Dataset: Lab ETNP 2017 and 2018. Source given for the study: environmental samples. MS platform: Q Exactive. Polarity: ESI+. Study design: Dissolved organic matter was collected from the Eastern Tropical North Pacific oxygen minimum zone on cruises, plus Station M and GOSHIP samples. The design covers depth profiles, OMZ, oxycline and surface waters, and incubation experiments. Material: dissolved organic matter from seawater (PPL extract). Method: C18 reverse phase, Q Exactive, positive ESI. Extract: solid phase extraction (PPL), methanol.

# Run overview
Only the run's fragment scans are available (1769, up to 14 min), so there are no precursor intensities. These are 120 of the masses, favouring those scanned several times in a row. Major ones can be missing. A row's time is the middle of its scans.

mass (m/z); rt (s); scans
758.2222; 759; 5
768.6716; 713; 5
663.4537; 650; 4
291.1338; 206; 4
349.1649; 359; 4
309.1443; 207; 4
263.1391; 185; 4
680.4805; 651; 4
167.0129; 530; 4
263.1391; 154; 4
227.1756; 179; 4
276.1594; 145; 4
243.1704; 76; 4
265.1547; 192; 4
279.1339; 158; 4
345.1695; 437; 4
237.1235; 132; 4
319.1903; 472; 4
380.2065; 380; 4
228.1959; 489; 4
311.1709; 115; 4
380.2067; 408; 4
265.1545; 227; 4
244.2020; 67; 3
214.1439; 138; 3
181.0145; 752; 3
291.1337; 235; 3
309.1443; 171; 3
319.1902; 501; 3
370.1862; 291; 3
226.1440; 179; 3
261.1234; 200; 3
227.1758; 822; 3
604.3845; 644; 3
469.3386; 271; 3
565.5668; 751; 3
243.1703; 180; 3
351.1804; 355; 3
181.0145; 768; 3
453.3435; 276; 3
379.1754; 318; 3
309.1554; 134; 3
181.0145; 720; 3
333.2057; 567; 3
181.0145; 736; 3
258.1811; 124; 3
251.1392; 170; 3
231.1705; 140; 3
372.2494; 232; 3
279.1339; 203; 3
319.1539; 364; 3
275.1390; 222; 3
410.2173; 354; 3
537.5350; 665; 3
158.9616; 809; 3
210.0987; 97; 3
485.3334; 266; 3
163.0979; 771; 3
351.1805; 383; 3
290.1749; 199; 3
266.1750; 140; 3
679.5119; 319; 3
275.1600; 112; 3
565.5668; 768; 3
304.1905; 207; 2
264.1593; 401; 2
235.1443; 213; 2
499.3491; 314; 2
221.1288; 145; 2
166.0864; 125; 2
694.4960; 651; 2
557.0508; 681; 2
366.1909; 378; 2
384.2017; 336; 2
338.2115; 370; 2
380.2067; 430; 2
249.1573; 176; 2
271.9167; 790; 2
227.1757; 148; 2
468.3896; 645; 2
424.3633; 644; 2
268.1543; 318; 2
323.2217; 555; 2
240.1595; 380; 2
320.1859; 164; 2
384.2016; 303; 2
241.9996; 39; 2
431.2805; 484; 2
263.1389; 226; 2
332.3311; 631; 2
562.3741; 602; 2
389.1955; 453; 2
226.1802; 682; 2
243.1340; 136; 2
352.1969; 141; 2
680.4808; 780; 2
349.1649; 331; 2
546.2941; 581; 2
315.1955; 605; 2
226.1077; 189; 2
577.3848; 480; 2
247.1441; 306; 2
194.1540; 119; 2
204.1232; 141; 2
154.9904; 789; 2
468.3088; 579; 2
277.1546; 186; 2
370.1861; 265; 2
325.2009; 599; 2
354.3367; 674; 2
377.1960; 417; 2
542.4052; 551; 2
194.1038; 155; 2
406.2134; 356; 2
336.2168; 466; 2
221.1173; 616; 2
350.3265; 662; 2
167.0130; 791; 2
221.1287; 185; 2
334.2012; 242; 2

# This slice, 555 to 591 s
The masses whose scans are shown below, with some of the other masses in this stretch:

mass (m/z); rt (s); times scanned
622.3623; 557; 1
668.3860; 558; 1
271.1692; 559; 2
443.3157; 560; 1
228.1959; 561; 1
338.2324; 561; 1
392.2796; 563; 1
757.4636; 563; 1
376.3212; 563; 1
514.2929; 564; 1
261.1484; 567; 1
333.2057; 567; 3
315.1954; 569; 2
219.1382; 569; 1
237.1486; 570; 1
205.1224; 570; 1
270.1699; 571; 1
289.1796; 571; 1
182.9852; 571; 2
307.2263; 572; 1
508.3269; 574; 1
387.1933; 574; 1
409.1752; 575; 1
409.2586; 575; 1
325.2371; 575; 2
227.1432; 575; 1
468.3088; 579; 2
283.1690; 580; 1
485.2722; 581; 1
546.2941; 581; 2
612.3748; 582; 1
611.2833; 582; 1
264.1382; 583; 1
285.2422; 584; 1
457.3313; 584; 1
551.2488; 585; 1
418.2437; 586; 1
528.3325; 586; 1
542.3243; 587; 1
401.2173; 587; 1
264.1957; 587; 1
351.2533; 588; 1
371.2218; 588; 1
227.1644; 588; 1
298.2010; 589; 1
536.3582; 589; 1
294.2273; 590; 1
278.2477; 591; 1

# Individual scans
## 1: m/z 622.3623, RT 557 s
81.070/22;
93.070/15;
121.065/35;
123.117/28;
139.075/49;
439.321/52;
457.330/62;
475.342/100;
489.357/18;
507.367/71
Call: Ion formula probably C30H56NO10S+. Confidence 0.75.
Assigned peaks:
  81.070: C6H9+
  93.070: C7H9+
  121.065: C8H9O+
  123.117: C9H15+
  139.075: C8H11O2+
  439.321: C29H43O3+
  457.330: C29H45O4+
  475.342: C29H47O5+

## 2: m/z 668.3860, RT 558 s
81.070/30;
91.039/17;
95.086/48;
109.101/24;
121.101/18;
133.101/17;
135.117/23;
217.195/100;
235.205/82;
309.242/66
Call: Ion formula probably C31H58NO14+.
Assigned peaks:
  81.070: C6H9+
  91.039: C3H7O3+
  95.086: C7H11+
  109.101: C8H13+
  121.101: C9H13+
  133.101: C10H13+
  135.117: C10H15+
  217.195: C16H25+
  235.205: C16H27O+
  309.242: C19H33O3+

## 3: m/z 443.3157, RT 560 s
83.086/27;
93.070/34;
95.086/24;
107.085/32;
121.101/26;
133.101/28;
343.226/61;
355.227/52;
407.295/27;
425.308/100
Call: Neutral losses: 2 H2O to 407.295. Low-mass fragments fit 133.101 C10H13+, 121.101 C9H13+, 107.085 C8H11+, 95.086 C7H11+, 93.070 C7H9+, 83.086 C6H11+. No confident formula. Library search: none.

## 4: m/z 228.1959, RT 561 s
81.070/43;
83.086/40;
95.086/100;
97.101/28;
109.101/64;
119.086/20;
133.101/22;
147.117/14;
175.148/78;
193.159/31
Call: The ion is C13H26NO2+. Confidence 1.00.
Assigned peaks:
  81.070: C6H9+
  83.086: C6H11+
  95.086: C7H11+
  97.101: C7H13+
  109.101: C8H13+
  119.086: C9H11+
  133.101: C10H13+
  147.117: C11H15+
  175.148: C13H19+ loss of 2 H2O + NH3
  193.159: C13H21O+ loss of H2O + NH3

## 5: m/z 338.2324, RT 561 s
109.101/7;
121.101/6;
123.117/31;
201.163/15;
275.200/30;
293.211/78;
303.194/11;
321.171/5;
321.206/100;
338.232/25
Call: Ion C19H32NO4+, likely [M+NH4]+ of C19H28O4; structure open. Confidence 0.97.
Assigned peaks:
  109.101: C8H13+
  121.101: C9H13+
  123.117: C9H15+
  201.163: C15H21+
  275.200: C18H27O2+ loss of CH5NO2
  293.211: C18H29O3+ loss of CH3NO
  303.194: C19H27O3+ loss of H2O + NH3
  321.206: C19H29O4+ loss of NH3
  338.232: precursor

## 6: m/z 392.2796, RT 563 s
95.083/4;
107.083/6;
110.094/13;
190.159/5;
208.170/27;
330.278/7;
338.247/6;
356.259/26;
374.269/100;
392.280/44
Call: Ion C23H38NO4+, likely [M+H]+ of C23H37NO4; structure open. Confidence 0.87.
Assigned peaks:
  190.159: C13H20N+
  208.170: C13H22NO+
  330.278: C22H36NO+ loss of CH2O3
  338.247: C23H32NO+ loss of 3 H2O
  356.259: C23H34NO2+ loss of 2 H2O
  374.269: C23H36NO3+ loss of H2O
  392.280: precursor

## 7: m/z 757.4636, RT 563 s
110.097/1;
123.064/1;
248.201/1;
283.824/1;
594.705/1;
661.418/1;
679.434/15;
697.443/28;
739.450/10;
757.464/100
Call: Ion C42H65N2O10+, likely [M+H]+ of C42H64N2O10; structure open. Confidence 0.73.
Assigned peaks:
  110.097: C7H12N+
  679.434: C40H59N2O7+ loss of C2H6O3
  697.443: C40H61N2O8+ loss of C2H4O2
  757.464: precursor
Structure candidates for C42H64N2O10 [M+H]+, most likely first:
  CNCCNCC1(O)C2OC(=O)C=C2C2C(CC3(O)C2(C)CCC2C3(O)CC3CC(C(C)C4CCCC4)CCC4C(O)CCC2(C=O)C34OC(C)=O)C1O (in silico): 0.05
  CNCCNCC1(O)C2OC(=O)C=C2C2C(CC3(OC(C)=O)C2(C)CCC2C3(O)CC3CC(C(C)C4CCCC4)CCC4C(O)CCC2(C=O)C34O)C1O (in silico): 0.03
  CNCCNCC1(O)C2OC(=O)C=C2C2C(CC3(O)C2(C)CCC2C3(O)CC3CC(C(C)C4CCCC4)CCC4C(OC(C)=O)CCC2(C=O)C34O)C1O (in silico): 0.03
  other: 0.89

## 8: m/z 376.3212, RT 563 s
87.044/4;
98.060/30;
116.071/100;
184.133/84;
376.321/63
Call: Ion C24H42NO2+, likely [M+H]+ of C24H41NO2; structure open. Confidence 0.74.
Assigned peaks:
  87.044: C4H7O2+
  98.060: C5H8NO+
  116.071: C5H10NO2+
  184.133: C10H18NO2+
  376.321: precursor

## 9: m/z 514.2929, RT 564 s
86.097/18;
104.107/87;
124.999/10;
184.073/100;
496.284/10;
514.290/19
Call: Fragments are those of a lysophosphatidylcholine. Mass fits LPC 18:5, C26H44NO7P, as [M+H]+.
Assigned peaks:
  86.097: C5H12N+
  104.107: C5H14NO+
  124.999: C2H6O4P+
  184.073: C5H15NO4P+
  496.284: C26H43NO6P+ loss of H2O
  514.290: precursor

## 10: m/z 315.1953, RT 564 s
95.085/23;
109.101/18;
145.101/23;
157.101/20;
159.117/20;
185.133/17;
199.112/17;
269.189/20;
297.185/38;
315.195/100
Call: The ion is C20H27O3+. Confidence 1.00.
Assigned peaks:
  95.085: C7H11+
  109.101: C8H13+
  145.101: C11H13+
  157.101: C12H13+
  159.117: C12H15+
  185.133: C14H17+
  199.112: C14H15O+
  269.189: C19H25O+ loss of CH2O2
  297.185: C20H25O2+ loss of H2O
  315.195: precursor

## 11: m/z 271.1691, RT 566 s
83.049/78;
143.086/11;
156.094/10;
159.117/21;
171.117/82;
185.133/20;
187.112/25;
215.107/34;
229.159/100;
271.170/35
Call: The ion is C18H23O2+. Confidence 1.00.
Assigned peaks:
  83.049: C5H7O+
  143.086: C11H11+
  156.094: C12H12+•
  159.117: C12H15+
  171.117: C13H15+
  185.133: C14H17+ loss of C4H6O2
  187.112: C13H15O+ loss of C5H8O
  215.107: C14H15O2+ loss of C4H8
  229.159: C16H21O+ loss of C2H2O
  271.170: precursor

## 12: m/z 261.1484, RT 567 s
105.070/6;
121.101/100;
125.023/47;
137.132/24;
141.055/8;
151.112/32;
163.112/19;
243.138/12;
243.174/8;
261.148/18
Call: The ion is C16H21O3+. Confidence 1.00.
Assigned peaks:
  105.070: C8H9+
  121.101: C9H13+
  125.023: C6H5O3+
  137.132: C10H17+
  141.055: C7H9O3+
  151.112: C10H15O+
  163.112: C11H15O+ loss of C5H6O2
  243.138: C16H19O2+ loss of H2O
  261.148: precursor

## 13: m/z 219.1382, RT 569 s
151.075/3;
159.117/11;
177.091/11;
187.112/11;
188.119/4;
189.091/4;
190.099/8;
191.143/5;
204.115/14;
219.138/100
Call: The ion is C14H19O2+. Confidence 1.00.
Assigned peaks:
  151.075: C9H11O2+ loss of C5H8
  159.117: C12H15+ loss of C2H4O2
  177.091: C11H13O2+ loss of C3H6
  187.112: C13H15O+ loss of CH4O
  188.119: C13H16O+•
  189.091: C12H13O2+ loss of C2H6
  190.099: C12H14O2+•
  191.143: C13H19O+ loss of CO
  204.115: C13H16O2+•
  219.138: precursor

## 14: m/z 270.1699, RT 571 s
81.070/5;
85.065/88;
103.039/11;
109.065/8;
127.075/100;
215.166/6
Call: Precursor ion composition C14H24NO4+; no structure assigned.
Assigned peaks:
  81.070: C6H9+
  85.065: C5H9O+
  103.039: C4H7O3+
  109.065: C7H9O+
  127.075: C7H11O2+

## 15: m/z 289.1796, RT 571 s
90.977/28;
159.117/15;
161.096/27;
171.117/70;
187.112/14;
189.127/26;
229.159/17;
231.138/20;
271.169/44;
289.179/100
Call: The ion is C18H25O3+. Possibly formed in the source. Confidence 1.00.
Assigned peaks:
  159.117: C12H15+
  161.096: C11H13O+
  171.117: C13H15+
  187.112: C13H15O+
  189.127: C13H17O+
  229.159: C16H21O+ loss of C2H4O2
  231.138: C15H19O2+ loss of C3H6O
  271.169: C18H23O2+ loss of H2O
  289.179: precursor

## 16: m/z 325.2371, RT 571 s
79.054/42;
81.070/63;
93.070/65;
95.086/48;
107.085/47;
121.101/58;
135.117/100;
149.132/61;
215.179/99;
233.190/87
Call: The ion is C19H33O4+. Confidence 1.00.
Assigned peaks:
  79.054: C6H7+
  81.070: C6H9+
  93.070: C7H9+
  95.086: C7H11+
  107.085: C8H11+
  121.101: C9H13+
  135.117: C10H15+
  149.132: C11H17+
  215.179: C16H23+
  233.190: C16H25O+ loss of C3H8O3

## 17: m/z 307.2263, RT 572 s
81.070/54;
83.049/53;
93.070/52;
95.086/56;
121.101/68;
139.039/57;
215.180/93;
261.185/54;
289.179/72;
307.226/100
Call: The ion is C19H31O3+. Confidence 0.96.
Assigned peaks:
  81.070: C6H9+
  83.049: C5H7O+
  93.070: C7H9+
  95.086: C7H11+
  121.101: C9H13+
  139.039: C7H7O3+
  215.180: C16H23+ loss of C3H8O3
  261.185: C17H25O2+ loss of C2H6O
  307.226: precursor

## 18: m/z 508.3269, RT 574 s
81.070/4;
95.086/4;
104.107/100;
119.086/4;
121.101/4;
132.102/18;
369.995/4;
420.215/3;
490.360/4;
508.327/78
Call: [M+H]+ of C28H45NO7; a weak lead is CCC=CCC=CCC=CCC=CCC=CCC(=O)OCC(O)COC(OCC[N+](C)(C)C)C(=O)[O-] or something close to it. Confidence 0.69.
Assigned peaks:
  81.070: C6H9+
  95.086: C7H11+
  104.107: C5H14NO+
  132.102: C6H14NO2+
  508.327: precursor

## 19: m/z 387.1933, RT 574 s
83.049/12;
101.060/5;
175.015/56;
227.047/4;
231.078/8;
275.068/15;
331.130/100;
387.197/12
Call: Ion formula probably C21H27N2O5+.

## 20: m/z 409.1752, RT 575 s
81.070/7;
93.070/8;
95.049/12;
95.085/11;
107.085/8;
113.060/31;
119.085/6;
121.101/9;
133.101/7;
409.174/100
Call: Ion formula probably C21H26N2NaO5+. This ion alone may not settle the call. Confidence 0.70.
Assigned peaks:
  81.070: C6H9+
  93.070: C7H9+
  95.049: C6H7O+
  95.085: C7H11+
  107.085: C8H11+
  113.060: C6H9O2+
  119.085: C9H11+
  121.101: C9H13+
  133.101: C10H13+
  409.174: precursor

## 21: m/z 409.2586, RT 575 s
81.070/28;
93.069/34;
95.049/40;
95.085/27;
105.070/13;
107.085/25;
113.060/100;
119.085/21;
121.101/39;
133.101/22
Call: Ion C23H37O6+, likely [M+H]+ of C23H36O6; structure open. Confidence 0.85.
Assigned peaks:
  81.070: C6H9+
  93.069: C7H9+
  95.049: C6H7O+
  95.085: C7H11+
  105.070: C8H9+
  107.085: C8H11+
  113.060: C6H9O2+
  119.085: C9H11+
  121.101: C9H13+
  133.101: C10H13+

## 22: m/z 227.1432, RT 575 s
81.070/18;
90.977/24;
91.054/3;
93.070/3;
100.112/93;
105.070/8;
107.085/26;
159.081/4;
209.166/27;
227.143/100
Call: The ion is C16H19O+. A better scan would help confirm this.

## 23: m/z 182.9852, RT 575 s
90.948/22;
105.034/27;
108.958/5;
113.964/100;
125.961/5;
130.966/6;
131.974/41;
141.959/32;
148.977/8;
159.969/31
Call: Reads as inorganic or metal-containing ion. Confidence 0.80.

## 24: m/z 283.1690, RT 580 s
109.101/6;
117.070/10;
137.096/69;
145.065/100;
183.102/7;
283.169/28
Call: Ion C19H23O2+, likely [M+H]+ of C19H22O2; structure open. Confidence 0.90.
Assigned peaks:
  109.101: C8H13+
  117.070: C9H9+
  137.096: C9H13O+
  145.065: C10H9O+
  283.169: precursor

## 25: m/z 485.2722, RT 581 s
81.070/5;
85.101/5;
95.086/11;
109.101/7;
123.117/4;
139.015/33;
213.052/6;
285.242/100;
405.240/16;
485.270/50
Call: Low-mass fragments fit 109.101 C8H13+, 95.086 C7H11+. Ranked ion formulas (unconfirmed): C23H42NaO9+ 0.22. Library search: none.

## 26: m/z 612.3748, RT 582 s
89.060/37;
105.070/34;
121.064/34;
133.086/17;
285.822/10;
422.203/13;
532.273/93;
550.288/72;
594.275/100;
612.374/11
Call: Ion formula probably C32H54NO10+. This spectrum alone may not be enough to confirm it.

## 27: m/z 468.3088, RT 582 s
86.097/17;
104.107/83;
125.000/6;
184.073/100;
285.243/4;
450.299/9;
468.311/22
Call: Lipid: LPC 14:0 (C22H46NO7P, [M+H]+).
Assigned peaks:
  86.097: C5H12N+
  104.107: C5H14NO+
  125.000: C2H6O4P+
  184.073: C5H15NO4P+
  285.243: C17H33O3+
  450.299: C22H45NO6P+ loss of H2O
  468.311: precursor

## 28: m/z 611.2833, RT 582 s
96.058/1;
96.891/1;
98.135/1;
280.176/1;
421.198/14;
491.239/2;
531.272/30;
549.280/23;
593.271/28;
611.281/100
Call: Ion C32H44NaO10+, likely [M+Na]+ of C32H44O10; structure open. Confidence 0.99.
Assigned peaks:
  421.198: C24H30NaO5+
  491.239: C28H36NaO6+
  531.272: C31H40NaO6+ loss of CH4O4
  549.280: C31H42NaO7+ loss of CH2O3
  593.271: C32H42NaO9+ loss of H2O
  611.281: precursor

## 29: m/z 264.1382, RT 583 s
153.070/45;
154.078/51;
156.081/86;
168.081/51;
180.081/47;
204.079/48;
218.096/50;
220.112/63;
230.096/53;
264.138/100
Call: The ion is best explained as C18H18NO+.
Assigned peaks:
  153.070: C12H9+
  154.078: C12H10+•
  156.081: C11H10N+
  168.081: C12H10N+ loss of C6H8O
  180.081: C13H10N+ loss of C5H8O
  218.096: C16H12N+ loss of C2H6O
  220.112: C16H14N+ loss of C2H4O
  230.096: C17H12N+
  264.138: precursor

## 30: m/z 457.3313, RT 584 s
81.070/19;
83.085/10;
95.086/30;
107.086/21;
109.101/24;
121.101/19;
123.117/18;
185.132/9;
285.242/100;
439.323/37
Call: The ion is C29H45O4+. A better scan would help confirm this. Confidence 0.98.
Assigned peaks:
  81.070: C6H9+
  83.085: C6H11+
  95.086: C7H11+
  107.086: C8H11+
  109.101: C8H13+
  121.101: C9H13+
  123.117: C9H15+
  185.132: C14H17+
  285.242: C17H33O3+

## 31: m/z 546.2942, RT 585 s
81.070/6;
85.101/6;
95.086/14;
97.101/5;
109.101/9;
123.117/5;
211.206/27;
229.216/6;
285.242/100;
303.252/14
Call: A weak lead: SQMG 14:0, C23H44O11S, [M+NH4]+. Confidence 0.67.
Assigned peaks:
  81.070: C6H9+
  85.101: C6H13+
  95.086: C7H11+
  97.101: C7H13+
  109.101: C8H13+
  123.117: C9H15+
  211.206: C14H27O+
  229.216: C14H29O2+
  285.242: C17H33O3+
  303.252: C17H35O4+

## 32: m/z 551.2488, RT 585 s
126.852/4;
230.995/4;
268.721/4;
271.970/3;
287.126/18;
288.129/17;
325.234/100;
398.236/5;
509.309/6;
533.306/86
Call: Appears at about the same time as scan 31, and together they fit one molecule, C23H44O11S, as [M+NH4]+ there and [M+Na]+ here. Likely the lipid SQMG 14:0 (C23H44O11S, [M+Na]+). A better scan would help confirm this. Confidence 0.71.
Assigned peaks:
  325.234: C17H34NaO4+

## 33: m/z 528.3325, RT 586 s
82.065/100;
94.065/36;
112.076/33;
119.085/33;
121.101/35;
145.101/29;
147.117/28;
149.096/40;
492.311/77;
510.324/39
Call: The ion is C31H46NO6+. Confidence 0.99.
Assigned peaks:
  82.065: C5H8N+
  94.065: C6H8N+
  112.076: C6H10NO+
  119.085: C9H11+
  121.101: C9H13+
  145.101: C11H13+
  147.117: C11H15+
  149.096: C10H13O+
  492.311: C31H42NO4+ loss of 2 H2O

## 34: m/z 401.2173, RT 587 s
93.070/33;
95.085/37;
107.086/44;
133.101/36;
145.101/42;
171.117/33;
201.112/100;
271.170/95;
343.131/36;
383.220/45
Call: The ion is C20H33O8+. A better scan would help confirm this. Confidence 0.94.
Assigned peaks:
  93.070: C7H9+
  95.085: C7H11+
  107.086: C8H11+
  133.101: C10H13+
  145.101: C11H13+
  171.117: C13H15+
  201.112: C10H17O4+
  271.170: C18H23O2+

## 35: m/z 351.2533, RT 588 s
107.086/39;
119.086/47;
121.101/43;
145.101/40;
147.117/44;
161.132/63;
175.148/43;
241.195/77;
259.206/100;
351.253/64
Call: Likely the lipid MG 18:4 (C21H34O4, [M+H]+). Confidence 0.71.
Assigned peaks:
  107.086: C8H11+
  119.086: C9H11+
  121.101: C9H13+
  145.101: C11H13+
  147.117: C11H15+
  161.132: C12H17+
  175.148: C13H19+
  241.195: C18H25+
  259.206: C18H27O+ loss of C3H8O3
  351.253: precursor

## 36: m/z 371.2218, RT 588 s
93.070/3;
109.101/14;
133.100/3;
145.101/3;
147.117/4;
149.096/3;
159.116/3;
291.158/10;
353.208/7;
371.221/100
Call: The ion is C23H31O4+. Confidence 0.98.
Assigned peaks:
  93.070: C7H9+
  109.101: C8H13+
  133.100: C10H13+
  145.101: C11H13+
  147.117: C11H15+
  149.096: C10H13O+
  159.116: C12H15+
  291.158: C17H23O4+ loss of C6H8
  371.221: precursor
Structure candidates, most likely first:
  CC12CCC3C(CCC4C=CCCC43C=O)C1(O)CCC2C1=CC(=O)OC1 as [M+H]+: 0.19
  CC12CCC3C(CCC4(O)CCCCC34C=O)C1(O)CCC2C1=CC(=O)OC1 as [M+H-H2O]+: 0.07
  CC12CCC(C(=C3OC(C4C(=O)C5(C)CCC4C5(C)C)C3=O)C1=O)C2(C)C as [M+H]+: 0.04
  other: 0.70

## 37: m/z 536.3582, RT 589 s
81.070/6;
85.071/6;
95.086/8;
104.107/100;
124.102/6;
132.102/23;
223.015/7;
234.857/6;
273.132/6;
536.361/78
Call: Likely LDGCC 20:5, CCC=CCC=CCC=CCC=CCC=CCCCC(=O)OCC(O)COC(OCC[N+](C)(C)C)C(=O)[O-] or a close isomer (C30H49NO7, [M+H]+). A better scan would help confirm this. Confidence 0.72.
Assigned peaks:
  81.070: C6H9+
  95.086: C7H11+
  104.107: C5H14NO+
  132.102: C6H14NO2+
  536.361: precursor
Structure candidates for C30H49NO7 [M+H]+, most likely first:
  LDGCC 20:5, CCC=CCC=CCC=CCC=CCC=CCCCC(=O)OCC(O)COC(OCC[N+](C)(C)C)C(=O)[O-]: 0.22
  other: 0.78

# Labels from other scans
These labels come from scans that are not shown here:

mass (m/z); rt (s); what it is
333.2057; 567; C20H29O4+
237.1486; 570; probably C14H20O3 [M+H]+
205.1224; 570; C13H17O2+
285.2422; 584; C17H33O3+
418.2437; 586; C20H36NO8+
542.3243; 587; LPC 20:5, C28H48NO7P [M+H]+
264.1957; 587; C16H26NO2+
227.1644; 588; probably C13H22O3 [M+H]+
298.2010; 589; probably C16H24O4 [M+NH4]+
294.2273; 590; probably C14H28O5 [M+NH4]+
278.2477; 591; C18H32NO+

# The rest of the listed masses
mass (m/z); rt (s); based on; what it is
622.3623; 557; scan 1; tentatively C30H56NO10S+
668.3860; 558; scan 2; tentatively C31H58NO14+
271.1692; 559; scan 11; C18H23O2+
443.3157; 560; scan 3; unlabelled
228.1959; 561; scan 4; C13H26NO2+
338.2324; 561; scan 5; probably C19H28O4 [M+NH4]+
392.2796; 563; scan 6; probably C23H37NO4 [M+H]+
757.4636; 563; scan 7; probably C42H64N2O10 [M+H]+
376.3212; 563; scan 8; probably C24H41NO2 [M+H]+
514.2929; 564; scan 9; LPC 18:5, C26H44NO7P [M+H]+
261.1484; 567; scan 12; C16H21O3+
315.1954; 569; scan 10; C20H27O3+
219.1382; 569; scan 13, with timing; probably [M+H-H2O]+ of the molecule that gives 237.1486 (C14H20O3)
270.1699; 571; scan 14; C14H24NO4+
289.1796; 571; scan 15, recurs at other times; C18H25O3+ (perhaps background, or a peak's tail)
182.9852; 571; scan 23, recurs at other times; probably an inorganic or metal-containing ion (perhaps background, or a peak's tail)
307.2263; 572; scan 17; C19H31O3+
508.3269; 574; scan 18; tentatively CCC=CCC=CCC=CCC=CCC=CCC(=O)OCC(O)COC(OCC[N+](C)(C)C)C(=O)[O-] or an isomer, C28H45NO7 [M+H]+
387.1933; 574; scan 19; tentatively C21H27N2O5+
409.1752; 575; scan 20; tentatively C21H26N2NaO5+
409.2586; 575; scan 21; probably C23H36O6 [M+H]+
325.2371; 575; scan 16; C19H33O4+
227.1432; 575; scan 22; probably C16H19O+
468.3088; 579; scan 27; LPC 14:0, C22H46NO7P [M+H]+
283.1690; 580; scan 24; probably C19H22O2 [M+H]+
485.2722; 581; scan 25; unlabelled
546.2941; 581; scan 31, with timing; probably [M+NH4]+ of the molecule that gives 551.2488 (likely SQMG 14:0)
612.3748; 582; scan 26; tentatively C32H54NO10+
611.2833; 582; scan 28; probably C32H44O10 [M+Na]+
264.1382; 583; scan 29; C18H18NO+
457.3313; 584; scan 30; probably C29H45O4+
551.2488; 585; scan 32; likely SQMG 14:0, C23H44O11S [M+Na]+
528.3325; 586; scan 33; C31H46NO6+
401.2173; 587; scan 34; probably C20H33O8+
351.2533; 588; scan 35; likely MG 18:4, C21H34O4 [M+H]+
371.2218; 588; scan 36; C23H31O4+
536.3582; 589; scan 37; likely LDGCC 20:5 or an isomer, C30H49NO7 [M+H]+

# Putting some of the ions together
- At 570 s, 2 masses probably come from one molecule, C14H20O3: 237.1486 [M+H]+ and 219.1382 [M+H-H2O]+.
- At 585 s, 2 masses probably come from one molecule, likely SQMG 14:0 (C23H44O11S): 551.2488 [M+Na]+ and 546.2941 [M+NH4]+.